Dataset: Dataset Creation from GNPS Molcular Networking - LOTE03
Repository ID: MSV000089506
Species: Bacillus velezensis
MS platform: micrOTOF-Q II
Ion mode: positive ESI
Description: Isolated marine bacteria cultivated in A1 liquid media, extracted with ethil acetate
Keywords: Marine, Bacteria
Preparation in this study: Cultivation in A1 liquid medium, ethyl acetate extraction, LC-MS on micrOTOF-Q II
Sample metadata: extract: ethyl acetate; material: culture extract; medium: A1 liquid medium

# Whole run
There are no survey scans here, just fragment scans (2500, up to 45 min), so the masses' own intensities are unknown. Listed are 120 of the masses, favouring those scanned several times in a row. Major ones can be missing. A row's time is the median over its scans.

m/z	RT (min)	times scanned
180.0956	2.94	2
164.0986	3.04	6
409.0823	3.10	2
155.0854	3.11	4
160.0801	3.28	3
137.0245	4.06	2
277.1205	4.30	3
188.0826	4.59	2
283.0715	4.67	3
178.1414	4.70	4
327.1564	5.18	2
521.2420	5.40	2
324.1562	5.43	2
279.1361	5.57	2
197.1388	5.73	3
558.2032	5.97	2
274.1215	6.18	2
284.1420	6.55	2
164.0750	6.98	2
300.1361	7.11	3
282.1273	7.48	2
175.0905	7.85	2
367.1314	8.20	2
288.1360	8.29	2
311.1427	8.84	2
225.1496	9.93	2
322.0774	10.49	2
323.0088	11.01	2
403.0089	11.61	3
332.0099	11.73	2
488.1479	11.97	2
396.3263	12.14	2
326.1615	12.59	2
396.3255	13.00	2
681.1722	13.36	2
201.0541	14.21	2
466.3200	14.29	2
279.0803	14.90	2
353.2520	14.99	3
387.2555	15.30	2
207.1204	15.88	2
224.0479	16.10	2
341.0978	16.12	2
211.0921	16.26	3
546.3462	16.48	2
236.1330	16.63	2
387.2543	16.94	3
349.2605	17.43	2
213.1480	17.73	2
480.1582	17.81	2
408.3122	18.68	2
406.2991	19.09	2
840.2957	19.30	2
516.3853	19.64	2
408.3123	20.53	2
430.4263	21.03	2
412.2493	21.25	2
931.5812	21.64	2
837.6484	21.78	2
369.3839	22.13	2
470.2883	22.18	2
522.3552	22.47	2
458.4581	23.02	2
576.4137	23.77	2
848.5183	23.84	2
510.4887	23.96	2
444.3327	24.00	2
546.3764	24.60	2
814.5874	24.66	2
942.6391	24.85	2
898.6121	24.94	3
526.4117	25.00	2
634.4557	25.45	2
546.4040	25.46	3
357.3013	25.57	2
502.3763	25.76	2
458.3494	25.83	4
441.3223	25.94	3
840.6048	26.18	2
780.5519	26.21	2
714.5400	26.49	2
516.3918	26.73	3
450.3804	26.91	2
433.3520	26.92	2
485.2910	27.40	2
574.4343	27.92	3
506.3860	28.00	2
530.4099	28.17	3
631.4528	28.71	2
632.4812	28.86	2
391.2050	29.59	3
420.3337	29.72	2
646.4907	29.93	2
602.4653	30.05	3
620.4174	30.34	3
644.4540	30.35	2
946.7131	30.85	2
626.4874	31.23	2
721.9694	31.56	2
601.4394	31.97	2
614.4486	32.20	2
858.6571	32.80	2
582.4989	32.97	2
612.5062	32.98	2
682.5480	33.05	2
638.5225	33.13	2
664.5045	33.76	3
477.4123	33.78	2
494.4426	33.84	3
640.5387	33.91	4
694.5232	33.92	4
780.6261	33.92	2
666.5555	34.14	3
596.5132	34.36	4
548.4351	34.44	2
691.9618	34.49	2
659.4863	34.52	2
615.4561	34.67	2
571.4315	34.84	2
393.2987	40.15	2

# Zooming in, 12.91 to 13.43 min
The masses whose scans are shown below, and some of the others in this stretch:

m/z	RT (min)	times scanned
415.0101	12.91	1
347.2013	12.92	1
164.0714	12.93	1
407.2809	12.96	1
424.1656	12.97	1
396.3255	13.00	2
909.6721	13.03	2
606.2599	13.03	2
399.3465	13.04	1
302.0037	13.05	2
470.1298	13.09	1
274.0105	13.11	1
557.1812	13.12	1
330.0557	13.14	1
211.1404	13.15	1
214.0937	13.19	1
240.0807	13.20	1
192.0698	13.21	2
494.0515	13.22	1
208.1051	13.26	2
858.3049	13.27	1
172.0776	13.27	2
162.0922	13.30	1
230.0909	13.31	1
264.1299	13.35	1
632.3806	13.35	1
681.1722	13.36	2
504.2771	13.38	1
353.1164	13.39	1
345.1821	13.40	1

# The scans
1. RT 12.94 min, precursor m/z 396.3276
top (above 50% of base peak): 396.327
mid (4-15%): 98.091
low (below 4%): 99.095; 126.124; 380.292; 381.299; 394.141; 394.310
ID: Composition C27H42NO+; not identified further.

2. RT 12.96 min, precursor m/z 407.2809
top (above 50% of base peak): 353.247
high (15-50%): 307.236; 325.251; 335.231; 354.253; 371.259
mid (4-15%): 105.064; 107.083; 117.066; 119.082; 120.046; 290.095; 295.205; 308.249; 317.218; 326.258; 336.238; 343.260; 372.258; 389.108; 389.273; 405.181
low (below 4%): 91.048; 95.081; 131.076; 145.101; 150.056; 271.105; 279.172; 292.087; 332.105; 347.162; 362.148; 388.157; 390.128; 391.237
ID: Likely formula C24H38O5 ([M+H]+, ion C24H39O5+).
Possible structures for C24H38O5 [M+H]+ (probability): 3-alpha-7-beta-12-keto, CC(CCC(=O)O)C1CCC2C3C(O)CC4CC(O)CCC4(C)C3CC(=O)C12C 7%; 3alpha,9alpha-Dihydroxy-11-oxo-5beta-cholan-24-oic Acid, CC(CCC(=O)O)C1CCC2C3CCC4CC(O)CCC4(C)C3(O)C(=O)CC12C 4%; 7-Ketodeoxycholic acid, CC(CCC(=O)O)C1CCC2C3C(=O)CC4CC(O)CCC4(C)C3CC(O)C12C 4%; not listed 85%
Peak formulas, by exact mass: 371.259 C24H35O3+; 354.253 C24H34O2+•; 353.247 C24H33O2+; 325.251 C23H33O+; 295.205 C21H27O+

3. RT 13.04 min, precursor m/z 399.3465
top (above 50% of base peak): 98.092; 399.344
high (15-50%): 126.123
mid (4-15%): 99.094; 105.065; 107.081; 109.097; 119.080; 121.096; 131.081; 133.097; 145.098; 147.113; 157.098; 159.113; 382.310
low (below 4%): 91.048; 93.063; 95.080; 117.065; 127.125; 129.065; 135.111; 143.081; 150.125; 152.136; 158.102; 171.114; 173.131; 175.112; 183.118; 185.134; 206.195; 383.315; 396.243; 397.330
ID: Fragments with one fitting formula: 143.081 C6H11N2O2+, 133.097 C5H13N2O2+, 131.081 C5H11N2O2+, 121.096 C4H13N2O2+, 107.081 C3H11N2O2+, 105.065 C3H9N2O2+.

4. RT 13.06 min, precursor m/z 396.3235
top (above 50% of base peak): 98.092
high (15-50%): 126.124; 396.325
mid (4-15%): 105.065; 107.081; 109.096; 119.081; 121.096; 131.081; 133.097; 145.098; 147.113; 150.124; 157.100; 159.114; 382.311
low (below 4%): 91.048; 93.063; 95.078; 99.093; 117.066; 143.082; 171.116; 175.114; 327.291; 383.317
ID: Fragments with one fitting formula: 131.081 C5H11N2O2+, 105.065 C3H9N2O2+.

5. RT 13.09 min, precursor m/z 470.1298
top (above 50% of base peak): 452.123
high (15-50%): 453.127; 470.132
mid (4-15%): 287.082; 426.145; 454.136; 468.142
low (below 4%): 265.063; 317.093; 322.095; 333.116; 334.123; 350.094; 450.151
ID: Candidate ion formulas, none certain: C27H18F2N3O3+, score 0.27.

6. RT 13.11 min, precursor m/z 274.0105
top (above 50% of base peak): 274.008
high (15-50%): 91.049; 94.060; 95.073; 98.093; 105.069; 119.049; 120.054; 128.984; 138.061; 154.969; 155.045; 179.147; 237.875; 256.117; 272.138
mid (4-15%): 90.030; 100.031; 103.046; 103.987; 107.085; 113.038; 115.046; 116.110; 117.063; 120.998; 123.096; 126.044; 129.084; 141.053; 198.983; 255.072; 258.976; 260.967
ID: Fragments with one fitting formula: 155.045 C6H7N2O3+.

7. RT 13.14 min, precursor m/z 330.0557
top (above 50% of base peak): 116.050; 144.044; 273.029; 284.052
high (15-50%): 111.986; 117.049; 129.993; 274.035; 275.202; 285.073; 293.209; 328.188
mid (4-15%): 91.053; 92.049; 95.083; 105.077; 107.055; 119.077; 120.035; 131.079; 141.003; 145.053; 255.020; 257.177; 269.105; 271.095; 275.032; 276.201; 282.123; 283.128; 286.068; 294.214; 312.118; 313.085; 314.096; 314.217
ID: Ion formula probably C15H12N3O4S+.

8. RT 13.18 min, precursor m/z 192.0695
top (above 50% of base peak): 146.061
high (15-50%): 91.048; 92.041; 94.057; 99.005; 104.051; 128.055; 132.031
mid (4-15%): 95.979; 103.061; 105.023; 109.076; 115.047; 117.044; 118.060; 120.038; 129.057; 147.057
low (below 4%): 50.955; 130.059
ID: Ion formula probably C7H14NO3S+. This spectrum alone may not be enough to confirm it. Some main peaks are unassigned, so the spectrum may be mixed.

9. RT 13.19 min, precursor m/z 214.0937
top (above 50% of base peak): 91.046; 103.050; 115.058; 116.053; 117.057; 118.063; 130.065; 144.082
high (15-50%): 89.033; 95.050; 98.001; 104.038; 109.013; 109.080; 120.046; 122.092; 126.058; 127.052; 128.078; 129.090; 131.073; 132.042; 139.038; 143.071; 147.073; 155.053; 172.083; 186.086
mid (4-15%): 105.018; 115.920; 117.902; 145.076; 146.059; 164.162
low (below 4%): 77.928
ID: Mass differences fit C2H2O to 172.083. Fragments with one fitting formula: 143.071 C7H11O3+, 130.065 C9H8N+, 103.050 C3H7N2O2+.

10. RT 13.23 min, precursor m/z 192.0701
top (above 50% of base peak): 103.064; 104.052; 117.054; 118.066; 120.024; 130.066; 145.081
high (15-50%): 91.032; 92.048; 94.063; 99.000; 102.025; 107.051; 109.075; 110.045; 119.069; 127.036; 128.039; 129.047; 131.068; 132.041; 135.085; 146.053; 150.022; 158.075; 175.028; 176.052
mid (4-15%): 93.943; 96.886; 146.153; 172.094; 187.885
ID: Mass differences fit C3H6 to 150.022. Fragments with one fitting formula: 117.054 C5H9O3+.

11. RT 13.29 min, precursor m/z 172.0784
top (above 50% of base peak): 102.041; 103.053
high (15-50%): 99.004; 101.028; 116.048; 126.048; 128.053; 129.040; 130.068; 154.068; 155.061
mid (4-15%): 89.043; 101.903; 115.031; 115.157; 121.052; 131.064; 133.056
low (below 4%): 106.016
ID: Mass differences fit H2O to 154.068, C2H2O to 130.068.

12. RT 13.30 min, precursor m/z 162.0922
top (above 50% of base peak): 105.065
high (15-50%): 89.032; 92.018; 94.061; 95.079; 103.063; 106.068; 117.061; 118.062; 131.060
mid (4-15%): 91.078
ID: Ion formula probably C10H12NO+. Some main peaks are unassigned, so the spectrum may be mixed.

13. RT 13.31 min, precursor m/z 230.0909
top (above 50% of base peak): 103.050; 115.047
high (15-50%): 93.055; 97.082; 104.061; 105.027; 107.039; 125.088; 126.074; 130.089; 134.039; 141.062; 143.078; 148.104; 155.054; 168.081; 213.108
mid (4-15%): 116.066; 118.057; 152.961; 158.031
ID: Fragments with one fitting formula: 103.050 C3H7N2O2+, 93.055 C3H9O3+.

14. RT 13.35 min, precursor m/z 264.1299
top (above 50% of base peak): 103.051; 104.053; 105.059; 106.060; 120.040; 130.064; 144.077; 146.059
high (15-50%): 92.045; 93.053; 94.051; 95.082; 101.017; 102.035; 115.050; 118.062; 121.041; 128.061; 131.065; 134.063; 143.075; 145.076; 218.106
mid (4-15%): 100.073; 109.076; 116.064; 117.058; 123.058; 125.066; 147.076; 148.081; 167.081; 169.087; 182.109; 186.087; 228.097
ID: Fragments with one fitting formula: 115.050 C4H7N2O2+, 109.076 C6H9N2+.

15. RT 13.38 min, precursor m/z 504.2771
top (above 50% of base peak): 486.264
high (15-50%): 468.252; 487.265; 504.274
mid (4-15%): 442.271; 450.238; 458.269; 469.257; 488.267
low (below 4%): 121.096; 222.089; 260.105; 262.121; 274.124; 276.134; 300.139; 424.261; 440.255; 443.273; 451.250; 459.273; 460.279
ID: Mass differences fit H2O to 486.264, 2 H2O to 468.252.

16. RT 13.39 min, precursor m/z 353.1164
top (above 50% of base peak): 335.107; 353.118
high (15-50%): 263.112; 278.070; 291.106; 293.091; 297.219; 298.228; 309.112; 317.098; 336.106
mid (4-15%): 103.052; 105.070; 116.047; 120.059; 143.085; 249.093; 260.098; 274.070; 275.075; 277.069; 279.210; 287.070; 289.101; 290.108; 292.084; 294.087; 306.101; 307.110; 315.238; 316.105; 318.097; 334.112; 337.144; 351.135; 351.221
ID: Fragments with one fitting formula: 143.085 C11H11+, 105.070 C8H9+.

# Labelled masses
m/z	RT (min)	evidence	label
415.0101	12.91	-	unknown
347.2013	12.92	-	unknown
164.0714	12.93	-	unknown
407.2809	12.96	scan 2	probably C24H38O5 [M+H]+
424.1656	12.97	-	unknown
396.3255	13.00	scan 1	probably C27H42NO+
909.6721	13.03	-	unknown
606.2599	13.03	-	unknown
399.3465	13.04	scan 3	unknown
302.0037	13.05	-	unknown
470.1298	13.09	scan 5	unknown
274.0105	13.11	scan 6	unknown
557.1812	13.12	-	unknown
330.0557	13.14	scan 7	tentatively C15H12N3O4S+
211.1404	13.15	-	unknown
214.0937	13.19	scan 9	unknown
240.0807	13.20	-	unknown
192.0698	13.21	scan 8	tentatively C7H14NO3S+ (the spectrum may be mixed)
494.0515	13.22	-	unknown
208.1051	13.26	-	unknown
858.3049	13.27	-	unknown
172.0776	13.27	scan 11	unknown
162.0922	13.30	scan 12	tentatively C10H12NO+ (the spectrum may be mixed)
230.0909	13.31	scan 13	unknown
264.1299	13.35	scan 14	unknown
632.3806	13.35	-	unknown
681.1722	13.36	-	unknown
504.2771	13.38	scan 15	unknown
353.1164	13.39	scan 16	unknown
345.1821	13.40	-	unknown